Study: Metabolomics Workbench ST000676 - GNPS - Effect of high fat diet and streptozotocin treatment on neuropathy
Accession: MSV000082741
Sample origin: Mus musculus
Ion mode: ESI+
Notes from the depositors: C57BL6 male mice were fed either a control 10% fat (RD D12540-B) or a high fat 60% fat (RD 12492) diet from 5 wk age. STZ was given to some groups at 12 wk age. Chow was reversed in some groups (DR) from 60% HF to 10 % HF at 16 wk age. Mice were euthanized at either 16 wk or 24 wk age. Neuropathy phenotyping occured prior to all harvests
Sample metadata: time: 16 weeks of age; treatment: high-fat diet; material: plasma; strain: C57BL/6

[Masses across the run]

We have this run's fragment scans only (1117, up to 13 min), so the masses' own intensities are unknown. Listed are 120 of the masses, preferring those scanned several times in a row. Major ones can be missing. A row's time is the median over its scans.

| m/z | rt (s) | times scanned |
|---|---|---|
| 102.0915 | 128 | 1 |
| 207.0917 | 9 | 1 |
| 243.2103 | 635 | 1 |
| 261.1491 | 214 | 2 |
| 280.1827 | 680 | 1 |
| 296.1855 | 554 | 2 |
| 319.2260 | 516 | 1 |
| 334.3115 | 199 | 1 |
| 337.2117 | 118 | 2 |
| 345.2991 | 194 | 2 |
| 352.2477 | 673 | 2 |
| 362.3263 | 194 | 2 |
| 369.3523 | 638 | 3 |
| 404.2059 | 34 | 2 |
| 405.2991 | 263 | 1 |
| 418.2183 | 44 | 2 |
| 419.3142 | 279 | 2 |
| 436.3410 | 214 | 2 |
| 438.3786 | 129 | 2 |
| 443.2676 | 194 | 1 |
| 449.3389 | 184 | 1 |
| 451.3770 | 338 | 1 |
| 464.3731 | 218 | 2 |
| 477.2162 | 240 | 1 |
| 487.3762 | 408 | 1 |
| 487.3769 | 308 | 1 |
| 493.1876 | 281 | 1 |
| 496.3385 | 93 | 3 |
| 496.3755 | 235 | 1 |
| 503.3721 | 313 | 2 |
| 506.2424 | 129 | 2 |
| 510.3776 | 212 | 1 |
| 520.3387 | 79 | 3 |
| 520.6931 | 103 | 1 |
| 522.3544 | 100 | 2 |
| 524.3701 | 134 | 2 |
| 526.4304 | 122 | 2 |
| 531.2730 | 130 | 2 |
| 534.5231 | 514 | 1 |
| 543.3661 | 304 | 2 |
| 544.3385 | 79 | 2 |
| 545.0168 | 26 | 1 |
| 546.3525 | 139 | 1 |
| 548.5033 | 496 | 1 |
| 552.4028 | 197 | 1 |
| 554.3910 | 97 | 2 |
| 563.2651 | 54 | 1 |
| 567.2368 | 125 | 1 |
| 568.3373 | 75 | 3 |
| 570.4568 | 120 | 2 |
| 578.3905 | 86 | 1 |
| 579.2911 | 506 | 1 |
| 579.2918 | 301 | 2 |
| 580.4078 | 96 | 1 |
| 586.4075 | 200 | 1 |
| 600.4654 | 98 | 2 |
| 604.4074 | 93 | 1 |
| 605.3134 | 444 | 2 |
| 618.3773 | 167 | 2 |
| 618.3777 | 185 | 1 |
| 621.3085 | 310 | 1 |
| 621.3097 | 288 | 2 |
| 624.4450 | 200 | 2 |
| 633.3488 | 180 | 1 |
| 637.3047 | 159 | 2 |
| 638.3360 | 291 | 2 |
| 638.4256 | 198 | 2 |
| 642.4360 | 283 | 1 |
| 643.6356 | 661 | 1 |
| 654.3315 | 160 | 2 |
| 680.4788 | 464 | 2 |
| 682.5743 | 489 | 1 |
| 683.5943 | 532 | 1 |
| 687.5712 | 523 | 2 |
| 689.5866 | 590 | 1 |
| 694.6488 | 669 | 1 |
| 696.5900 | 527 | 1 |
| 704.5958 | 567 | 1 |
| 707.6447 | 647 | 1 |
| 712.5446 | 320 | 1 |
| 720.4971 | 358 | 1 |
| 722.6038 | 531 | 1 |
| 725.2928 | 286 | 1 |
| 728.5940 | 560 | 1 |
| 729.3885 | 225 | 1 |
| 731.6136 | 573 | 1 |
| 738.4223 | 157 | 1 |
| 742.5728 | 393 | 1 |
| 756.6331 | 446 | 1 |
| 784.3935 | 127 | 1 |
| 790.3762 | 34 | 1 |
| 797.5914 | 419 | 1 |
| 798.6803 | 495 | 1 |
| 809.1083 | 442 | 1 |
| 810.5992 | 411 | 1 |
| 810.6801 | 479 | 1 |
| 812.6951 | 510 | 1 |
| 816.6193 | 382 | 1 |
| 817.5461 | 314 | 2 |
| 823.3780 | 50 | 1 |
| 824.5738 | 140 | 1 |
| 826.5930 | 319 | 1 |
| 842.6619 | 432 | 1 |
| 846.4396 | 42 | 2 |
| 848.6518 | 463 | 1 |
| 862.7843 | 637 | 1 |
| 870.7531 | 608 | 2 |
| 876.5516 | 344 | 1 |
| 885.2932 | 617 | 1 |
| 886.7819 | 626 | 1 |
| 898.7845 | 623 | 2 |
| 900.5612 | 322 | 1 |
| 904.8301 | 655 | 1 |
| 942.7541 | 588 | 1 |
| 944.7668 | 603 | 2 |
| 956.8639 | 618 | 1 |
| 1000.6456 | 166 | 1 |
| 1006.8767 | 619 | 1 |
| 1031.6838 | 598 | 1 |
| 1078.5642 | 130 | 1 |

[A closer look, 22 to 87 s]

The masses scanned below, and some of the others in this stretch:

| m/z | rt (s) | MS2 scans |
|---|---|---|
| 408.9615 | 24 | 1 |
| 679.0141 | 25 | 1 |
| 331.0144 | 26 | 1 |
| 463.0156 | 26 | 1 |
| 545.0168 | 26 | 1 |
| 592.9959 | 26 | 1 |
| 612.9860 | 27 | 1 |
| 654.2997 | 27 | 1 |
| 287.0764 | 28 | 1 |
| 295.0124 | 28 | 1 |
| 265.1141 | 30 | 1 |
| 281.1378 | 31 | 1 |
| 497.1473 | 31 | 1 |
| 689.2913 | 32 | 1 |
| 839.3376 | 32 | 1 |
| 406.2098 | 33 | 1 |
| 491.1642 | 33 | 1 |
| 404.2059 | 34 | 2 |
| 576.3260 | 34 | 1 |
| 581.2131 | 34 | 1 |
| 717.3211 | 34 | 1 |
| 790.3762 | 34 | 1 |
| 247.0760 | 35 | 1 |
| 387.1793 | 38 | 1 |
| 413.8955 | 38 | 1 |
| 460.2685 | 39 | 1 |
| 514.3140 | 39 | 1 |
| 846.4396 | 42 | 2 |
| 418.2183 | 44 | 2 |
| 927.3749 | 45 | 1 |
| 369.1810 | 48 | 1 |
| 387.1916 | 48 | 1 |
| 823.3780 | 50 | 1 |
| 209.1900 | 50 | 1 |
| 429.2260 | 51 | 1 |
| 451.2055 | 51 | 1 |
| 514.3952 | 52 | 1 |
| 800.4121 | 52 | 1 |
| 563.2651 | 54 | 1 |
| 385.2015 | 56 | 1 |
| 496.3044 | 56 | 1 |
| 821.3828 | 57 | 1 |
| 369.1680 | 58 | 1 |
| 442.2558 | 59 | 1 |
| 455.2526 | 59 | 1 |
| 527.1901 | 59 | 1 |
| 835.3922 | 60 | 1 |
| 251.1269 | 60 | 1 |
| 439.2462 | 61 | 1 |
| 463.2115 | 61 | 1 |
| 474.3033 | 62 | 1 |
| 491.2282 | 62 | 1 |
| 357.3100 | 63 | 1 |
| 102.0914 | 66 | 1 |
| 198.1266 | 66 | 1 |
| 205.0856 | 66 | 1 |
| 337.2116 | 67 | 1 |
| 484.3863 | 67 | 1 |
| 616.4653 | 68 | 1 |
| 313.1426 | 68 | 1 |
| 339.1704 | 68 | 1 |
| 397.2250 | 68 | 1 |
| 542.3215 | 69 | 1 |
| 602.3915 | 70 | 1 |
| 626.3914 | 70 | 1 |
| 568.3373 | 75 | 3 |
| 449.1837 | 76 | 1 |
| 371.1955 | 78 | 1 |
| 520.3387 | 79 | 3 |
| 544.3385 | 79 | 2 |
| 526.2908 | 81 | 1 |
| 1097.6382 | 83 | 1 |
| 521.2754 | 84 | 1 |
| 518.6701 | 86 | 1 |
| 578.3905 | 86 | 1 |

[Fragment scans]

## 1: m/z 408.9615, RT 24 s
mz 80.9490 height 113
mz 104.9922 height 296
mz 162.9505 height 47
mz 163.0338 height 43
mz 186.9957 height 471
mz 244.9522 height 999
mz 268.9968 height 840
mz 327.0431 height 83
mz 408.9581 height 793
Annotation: Likely salt cluster ion: C8H12O8ClNa6+.

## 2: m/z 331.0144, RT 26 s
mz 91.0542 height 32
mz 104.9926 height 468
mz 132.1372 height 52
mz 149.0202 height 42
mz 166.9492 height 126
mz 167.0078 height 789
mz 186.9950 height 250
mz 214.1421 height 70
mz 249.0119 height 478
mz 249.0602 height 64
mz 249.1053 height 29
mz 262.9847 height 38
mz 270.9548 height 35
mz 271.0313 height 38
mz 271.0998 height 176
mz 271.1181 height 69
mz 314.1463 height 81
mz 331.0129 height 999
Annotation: Ranked ion formulas (unconfirmed): C9H7N4O10+ 0.15. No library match.

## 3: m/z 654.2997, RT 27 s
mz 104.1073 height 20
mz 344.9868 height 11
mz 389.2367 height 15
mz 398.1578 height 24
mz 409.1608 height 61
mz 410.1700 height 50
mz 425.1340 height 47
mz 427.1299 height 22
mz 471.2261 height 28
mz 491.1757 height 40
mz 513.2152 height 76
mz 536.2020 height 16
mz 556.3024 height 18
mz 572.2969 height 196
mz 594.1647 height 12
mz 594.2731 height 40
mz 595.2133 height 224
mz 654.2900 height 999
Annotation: Low-mass fragments fit 104.1073 C5H14NO+. Ranked ion formulas (unconfirmed): C34H44N3O10+ 0.13. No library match.

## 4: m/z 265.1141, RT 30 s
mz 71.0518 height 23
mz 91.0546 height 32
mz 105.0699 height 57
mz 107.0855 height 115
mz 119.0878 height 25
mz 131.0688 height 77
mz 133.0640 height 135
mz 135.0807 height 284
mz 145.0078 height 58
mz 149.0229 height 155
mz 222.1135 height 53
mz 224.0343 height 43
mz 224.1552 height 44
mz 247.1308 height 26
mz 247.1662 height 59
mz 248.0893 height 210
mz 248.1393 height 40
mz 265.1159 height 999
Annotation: Mass differences fit NH3 to 248.0893. Low-mass fragments fit 107.0855 C8H11+, 105.0699 C8H9+. No formula scored well. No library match.

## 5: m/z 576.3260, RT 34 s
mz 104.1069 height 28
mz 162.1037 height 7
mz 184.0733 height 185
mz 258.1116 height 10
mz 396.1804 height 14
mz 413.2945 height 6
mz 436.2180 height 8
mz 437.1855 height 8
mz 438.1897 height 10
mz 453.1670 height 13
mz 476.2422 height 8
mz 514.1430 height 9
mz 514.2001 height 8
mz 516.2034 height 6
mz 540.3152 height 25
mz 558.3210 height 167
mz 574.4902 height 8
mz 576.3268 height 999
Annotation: Likely formula C28H50NO9P ([M+H]+, ion C28H51NO9P+). Class: Glycerophospholipids.
Peak formulas, by exact mass: 104.1069 C5H14NO+; 184.0733 C5H15NO4P+; 396.1804 C16H31NO8P+ loss of C12H20O; 438.1897 C18H33NO9P+ loss of C10H18; 476.2422 C22H39NO8P+ loss of C6H12O; 558.3210 C28H49NO8P+ loss of H2O; 576.3268 C28H51NO9P+ (precursor)

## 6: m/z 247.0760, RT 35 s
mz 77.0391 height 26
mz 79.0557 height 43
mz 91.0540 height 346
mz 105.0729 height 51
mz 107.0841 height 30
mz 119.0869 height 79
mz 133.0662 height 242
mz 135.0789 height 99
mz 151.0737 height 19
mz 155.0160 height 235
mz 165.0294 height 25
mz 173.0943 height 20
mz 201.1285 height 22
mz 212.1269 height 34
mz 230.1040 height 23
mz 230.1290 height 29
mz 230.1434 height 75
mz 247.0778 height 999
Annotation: Ion formula probably C14H15O2S+.

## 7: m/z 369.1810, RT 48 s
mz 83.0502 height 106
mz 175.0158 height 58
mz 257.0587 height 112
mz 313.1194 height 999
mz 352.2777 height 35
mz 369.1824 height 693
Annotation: Ion formula probably C21H25N2O4+.
Peak formulas, by exact mass: 83.0502 C5H7O+; 313.1194 C17H17N2O4+ loss of C4H8; 369.1824 C21H25N2O4+ (precursor)

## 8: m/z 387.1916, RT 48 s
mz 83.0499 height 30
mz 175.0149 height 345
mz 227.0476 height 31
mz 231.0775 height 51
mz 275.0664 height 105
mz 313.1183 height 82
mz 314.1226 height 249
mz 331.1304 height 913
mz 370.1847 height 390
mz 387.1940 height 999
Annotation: Ion formula probably C21H27N2O5+. This ion alone may not settle the call.
Peak formulas, by exact mass: 231.0775 C12H11N2O3+ loss of C9H16O2; 275.0664 C13H11N2O5+ loss of C8H16; 313.1183 C17H17N2O4+ loss of C4H10O; 331.1304 C17H19N2O5+ loss of C4H8; 387.1940 C21H27N2O5+ (precursor)

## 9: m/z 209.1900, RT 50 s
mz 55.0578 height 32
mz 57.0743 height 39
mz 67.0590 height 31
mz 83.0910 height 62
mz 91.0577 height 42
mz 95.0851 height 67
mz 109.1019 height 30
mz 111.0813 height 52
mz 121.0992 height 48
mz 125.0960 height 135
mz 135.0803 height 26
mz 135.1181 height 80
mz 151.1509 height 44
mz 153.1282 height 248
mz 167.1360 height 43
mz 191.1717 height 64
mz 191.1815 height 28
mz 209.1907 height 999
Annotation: The ion is C14H25O+.

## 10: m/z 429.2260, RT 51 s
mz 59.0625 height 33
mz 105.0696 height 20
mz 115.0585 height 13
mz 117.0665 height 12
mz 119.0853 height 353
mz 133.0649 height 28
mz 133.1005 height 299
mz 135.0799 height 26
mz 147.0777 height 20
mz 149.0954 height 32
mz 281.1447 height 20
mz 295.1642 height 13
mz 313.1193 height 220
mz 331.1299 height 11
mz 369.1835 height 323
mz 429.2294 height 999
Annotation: Low-mass fragments fit 119.0853 C9H11+, 105.0696 C8H9+. No formula scored well. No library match.

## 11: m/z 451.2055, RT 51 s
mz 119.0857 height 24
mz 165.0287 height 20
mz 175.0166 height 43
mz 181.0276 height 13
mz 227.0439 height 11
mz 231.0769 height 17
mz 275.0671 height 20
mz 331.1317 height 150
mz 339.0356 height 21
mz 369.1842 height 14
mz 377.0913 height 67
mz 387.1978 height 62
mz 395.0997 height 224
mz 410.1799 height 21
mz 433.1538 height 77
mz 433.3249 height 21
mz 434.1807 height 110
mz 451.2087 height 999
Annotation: Mass differences fit NH3 to 434.1807. Low-mass fragments fit 119.0857 C9H11+. No formula scored well. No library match.

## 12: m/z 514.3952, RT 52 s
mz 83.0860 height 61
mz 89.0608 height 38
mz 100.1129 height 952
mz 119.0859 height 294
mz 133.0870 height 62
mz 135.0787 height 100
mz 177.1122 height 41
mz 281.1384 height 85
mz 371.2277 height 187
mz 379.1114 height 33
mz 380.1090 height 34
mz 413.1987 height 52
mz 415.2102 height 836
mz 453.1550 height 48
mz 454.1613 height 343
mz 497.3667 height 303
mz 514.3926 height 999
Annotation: Low-mass fragments fit 119.0859 C9H11+, 100.1129 C6H14N+, 83.0860 C6H11+. No formula scored well. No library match.

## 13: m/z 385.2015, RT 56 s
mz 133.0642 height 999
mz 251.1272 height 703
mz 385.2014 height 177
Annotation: Likely formula C23H28O5 ([M+H]+, ion C23H29O5+).
Peak formulas, by exact mass: 133.0642 C9H9O+; 251.1272 C14H19O4+ loss of C9H10O; 385.2014 C23H29O5+ (precursor)

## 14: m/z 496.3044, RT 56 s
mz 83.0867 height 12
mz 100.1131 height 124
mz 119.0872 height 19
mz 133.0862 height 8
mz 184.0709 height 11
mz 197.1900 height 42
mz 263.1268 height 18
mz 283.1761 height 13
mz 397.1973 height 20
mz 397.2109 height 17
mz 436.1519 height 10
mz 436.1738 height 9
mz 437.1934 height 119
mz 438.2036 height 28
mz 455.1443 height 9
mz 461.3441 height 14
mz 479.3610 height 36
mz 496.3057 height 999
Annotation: Low-mass fragments fit 100.1131 C6H14N+, 83.0867 C6H11+. No formula scored well. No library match.

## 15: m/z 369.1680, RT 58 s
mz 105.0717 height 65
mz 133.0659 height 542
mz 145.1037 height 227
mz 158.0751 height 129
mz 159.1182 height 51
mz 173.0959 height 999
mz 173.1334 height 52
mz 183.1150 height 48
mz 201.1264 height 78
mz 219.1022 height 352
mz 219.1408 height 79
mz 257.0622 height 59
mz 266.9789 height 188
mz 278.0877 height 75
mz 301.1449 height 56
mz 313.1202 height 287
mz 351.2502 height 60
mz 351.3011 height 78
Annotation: Low-mass fragments fit 173.1334 C13H17+. Ranked ion formulas (unconfirmed): C14H29N2O7S+ 0.10. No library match.

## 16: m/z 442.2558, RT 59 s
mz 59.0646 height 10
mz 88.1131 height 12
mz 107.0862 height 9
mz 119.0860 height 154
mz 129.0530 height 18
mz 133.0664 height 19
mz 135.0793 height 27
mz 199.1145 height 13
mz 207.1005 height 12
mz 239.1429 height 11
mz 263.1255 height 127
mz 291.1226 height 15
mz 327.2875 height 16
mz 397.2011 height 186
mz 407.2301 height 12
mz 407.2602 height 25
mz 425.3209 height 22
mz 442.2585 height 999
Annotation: Mass differences fit C2H7N to 397.2011. Low-mass fragments fit 119.0860 C9H11+, 88.1131 C5H14N+. No formula scored well. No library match.

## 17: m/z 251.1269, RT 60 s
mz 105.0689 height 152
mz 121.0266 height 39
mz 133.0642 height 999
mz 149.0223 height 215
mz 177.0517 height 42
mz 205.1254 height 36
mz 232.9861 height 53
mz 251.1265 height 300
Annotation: Ion formula probably C14H19O4+. The call may need more than this one scan.
Peak formulas, by exact mass: 105.0689 C8H9+ loss of C6H10O4; 133.0642 C9H9O+ loss of C5H10O3; 149.0223 C8H5O3+ loss of C6H14O; 251.1265 C14H19O4+ (precursor)

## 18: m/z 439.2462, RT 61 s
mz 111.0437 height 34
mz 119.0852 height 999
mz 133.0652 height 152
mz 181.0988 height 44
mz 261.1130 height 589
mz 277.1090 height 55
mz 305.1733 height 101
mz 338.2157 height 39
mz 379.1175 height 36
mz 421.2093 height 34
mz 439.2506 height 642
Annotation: Ion formula probably C27H35O5+.
Peak formulas, by exact mass: 119.0852 C9H11+; 133.0652 C9H9O+; 261.1130 C15H17O4+ loss of C12H18O; 277.1090 C15H17O5+ loss of C12H18; 305.1733 C18H25O4+ loss of C9H10O; 439.2506 C27H35O5+ (precursor)

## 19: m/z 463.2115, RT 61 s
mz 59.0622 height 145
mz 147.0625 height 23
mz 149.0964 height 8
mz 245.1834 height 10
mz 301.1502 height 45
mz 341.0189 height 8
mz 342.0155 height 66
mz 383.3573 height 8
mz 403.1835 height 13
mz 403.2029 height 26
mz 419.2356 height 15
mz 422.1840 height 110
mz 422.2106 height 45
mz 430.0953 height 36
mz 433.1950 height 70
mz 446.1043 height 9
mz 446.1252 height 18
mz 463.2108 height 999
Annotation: Ion formula probably C24H29FN4NaO3+. This ion alone may not settle the call.

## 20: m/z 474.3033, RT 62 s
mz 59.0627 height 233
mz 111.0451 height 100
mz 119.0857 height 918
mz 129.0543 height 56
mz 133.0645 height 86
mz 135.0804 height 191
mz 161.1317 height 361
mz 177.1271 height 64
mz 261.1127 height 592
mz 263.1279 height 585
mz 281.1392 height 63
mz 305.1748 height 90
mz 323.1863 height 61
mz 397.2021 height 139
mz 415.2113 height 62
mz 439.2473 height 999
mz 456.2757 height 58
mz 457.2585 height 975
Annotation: Low-mass fragments fit 119.0857 C9H11+, 111.0451 C6H7O2+. No formula scored well. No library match.

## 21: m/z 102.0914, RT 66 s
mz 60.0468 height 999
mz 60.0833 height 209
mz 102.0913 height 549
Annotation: Ion formula probably C5H12NO+.

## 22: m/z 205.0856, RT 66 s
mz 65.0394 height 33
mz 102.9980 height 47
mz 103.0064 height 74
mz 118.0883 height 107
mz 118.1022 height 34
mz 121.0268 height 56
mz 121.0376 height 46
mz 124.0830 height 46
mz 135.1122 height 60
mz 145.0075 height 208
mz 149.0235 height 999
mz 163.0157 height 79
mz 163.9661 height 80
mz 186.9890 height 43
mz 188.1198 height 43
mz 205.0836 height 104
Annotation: The ion is C12H13O3+. A better scan would help confirm this.
Peak formulas, by exact mass: 149.0235 C8H5O3+ loss of C4H8; 205.0836 C12H13O3+ (precursor)

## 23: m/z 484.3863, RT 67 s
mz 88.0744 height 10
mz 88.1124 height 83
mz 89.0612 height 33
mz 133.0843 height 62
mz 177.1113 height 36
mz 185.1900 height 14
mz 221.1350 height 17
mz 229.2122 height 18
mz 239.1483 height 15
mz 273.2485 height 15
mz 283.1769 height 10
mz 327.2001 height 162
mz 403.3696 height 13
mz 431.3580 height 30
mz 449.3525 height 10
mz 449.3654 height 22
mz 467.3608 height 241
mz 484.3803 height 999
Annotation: Mass differences fit NH3 to 467.3608. Low-mass fragments fit 88.1124 C5H14N+. No formula scored well. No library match.

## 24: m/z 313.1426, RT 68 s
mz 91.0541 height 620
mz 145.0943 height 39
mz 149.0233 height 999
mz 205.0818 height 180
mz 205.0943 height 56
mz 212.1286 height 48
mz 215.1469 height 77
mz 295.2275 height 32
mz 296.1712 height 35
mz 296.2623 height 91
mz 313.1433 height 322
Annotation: Likely Benzyl butyl phthalate, CCCCOC(=O)c1ccccc1C(=O)OCc1ccccc1 or a close isomer (C19H20O4, [M+H]+). A better scan would help confirm this.
Peak formulas, by exact mass: 91.0541 C7H7+; 149.0233 C8H5O3+ loss of C11H16O; 313.1433 C19H21O4+ (precursor)

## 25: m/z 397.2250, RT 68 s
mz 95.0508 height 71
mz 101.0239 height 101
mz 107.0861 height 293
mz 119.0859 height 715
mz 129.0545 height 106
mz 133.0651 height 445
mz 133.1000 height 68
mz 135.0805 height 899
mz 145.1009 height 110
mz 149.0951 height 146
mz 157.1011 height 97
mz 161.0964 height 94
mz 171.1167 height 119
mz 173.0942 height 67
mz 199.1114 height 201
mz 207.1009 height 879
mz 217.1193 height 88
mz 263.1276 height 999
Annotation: Low-mass fragments fit 171.1167 C13H15+, 157.1011 C12H13+, 145.1009 C11H13+, 119.0859 C9H11+, 107.0861 C8H11+, 101.0239 C4H5O3+. No formula scored well. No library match.

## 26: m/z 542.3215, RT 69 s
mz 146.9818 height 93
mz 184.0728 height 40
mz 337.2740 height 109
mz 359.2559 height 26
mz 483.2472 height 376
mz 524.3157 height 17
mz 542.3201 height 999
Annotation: Likely formula C26H50NO7P ([M+Na]+, ion C26H50NNaO7P+). Class: Glycerophospholipids.
Peak formulas, by exact mass: 146.9818 C2H5NaO4P+; 483.2472 C23H41NaO7P+ loss of C3H9N; 542.3201 C26H50NNaO7P+ (precursor)

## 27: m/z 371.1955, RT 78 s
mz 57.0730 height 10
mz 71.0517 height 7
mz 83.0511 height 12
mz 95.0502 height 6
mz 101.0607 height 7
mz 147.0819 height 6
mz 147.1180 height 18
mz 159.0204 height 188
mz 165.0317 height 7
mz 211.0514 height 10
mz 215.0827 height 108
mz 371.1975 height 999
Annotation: Likely metal adduct ion.

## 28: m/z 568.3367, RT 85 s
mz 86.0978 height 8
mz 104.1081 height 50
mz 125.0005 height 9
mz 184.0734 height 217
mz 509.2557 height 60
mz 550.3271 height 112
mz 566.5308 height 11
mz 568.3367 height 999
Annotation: Probably LPC 22:6, C30H50NO7P, as [M+H]+.
Peak formulas, by exact mass: 104.1081 C5H14NO+; 184.0734 C5H15NO4P+; 550.3271 C30H49NO6P+ loss of H2O; 568.3367 C30H51NO7P+ (precursor)

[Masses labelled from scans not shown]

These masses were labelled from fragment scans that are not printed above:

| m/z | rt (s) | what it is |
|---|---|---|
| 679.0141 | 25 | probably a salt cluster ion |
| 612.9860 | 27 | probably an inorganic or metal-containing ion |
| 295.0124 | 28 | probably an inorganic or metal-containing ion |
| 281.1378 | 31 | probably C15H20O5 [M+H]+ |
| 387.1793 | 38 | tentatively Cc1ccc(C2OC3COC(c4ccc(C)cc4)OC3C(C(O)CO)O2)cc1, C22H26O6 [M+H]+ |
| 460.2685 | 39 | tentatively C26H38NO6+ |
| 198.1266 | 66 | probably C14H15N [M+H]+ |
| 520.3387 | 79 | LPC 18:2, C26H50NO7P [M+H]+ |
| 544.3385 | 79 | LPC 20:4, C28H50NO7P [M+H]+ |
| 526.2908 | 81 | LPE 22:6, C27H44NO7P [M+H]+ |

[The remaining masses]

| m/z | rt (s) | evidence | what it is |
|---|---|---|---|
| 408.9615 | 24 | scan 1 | probably a salt cluster ion |
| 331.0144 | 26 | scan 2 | unassigned |
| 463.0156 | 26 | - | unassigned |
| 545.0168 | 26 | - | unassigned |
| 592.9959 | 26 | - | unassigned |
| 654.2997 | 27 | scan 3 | unassigned |
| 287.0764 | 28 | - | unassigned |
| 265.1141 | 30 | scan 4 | unassigned |
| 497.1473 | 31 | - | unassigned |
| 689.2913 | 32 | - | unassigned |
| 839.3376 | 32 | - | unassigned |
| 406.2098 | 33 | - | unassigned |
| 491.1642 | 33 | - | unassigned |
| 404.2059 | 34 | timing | probably [M+NH4]+ of the molecule that gives 387.1793 (C22H26O6) |
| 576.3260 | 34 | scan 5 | probably C28H50NO9P [M+H]+ |
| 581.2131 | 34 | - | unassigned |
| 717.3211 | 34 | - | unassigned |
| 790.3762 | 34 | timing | probably [2M+NH4]+ of the molecule that gives 387.1793 (C22H26O6) |
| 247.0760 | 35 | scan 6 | tentatively C14H15O2S+ |
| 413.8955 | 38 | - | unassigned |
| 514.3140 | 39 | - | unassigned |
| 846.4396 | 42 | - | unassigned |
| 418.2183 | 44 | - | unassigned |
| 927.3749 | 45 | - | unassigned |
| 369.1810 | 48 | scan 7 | tentatively C21H25N2O4+ |
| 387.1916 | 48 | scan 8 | tentatively C21H27N2O5+ |
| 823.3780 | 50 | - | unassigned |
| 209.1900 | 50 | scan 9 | probably C14H25O+ |
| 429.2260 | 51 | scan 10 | unassigned |
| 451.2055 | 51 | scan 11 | unassigned |
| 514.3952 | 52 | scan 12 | unassigned |
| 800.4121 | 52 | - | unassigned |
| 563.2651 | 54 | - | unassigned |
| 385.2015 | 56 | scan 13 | probably C23H28O5 [M+H]+ |
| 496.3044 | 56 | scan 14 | unassigned |
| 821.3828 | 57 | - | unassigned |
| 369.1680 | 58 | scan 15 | unassigned |
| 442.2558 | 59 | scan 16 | unassigned |
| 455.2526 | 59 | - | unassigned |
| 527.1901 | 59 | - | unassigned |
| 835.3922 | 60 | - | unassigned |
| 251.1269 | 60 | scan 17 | tentatively C14H19O4+ |
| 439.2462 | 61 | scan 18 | tentatively C27H35O5+ |
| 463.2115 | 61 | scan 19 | tentatively C24H29FN4NaO3+ |
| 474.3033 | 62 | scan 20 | unassigned |
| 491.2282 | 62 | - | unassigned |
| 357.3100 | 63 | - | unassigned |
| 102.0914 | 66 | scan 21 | tentatively C5H12NO+ |
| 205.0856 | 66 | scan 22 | probably C12H13O3+ |
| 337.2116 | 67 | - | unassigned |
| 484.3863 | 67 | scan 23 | unassigned |
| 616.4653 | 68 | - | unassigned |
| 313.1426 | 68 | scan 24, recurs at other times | likely Benzyl butyl phthalate or an isomer, C19H20O4 [M+H]+, usually a lab contaminant (perhaps background, or a peak's tail) |
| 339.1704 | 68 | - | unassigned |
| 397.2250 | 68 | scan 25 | unassigned |
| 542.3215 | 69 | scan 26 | probably C26H50NO7P [M+Na]+ |
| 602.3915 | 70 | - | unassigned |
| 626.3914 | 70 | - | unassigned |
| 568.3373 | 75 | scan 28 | likely LPC 22:6, C30H50NO7P [M+H]+ |
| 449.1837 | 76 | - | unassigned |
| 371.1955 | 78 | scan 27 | probably a metal adduct ion |
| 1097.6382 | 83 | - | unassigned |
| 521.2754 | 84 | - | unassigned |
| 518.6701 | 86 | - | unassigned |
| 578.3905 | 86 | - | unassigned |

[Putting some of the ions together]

- At 38 s, 3 masses probably come from one molecule, tentatively Cc1ccc(C2OC3COC(c4ccc(C)cc4)OC3C(C(O)CO)O2)cc1 (C22H26O6): 387.1793 [M+H]+, 404.2059 [M+NH4]+ and 790.3762 [2M+NH4]+.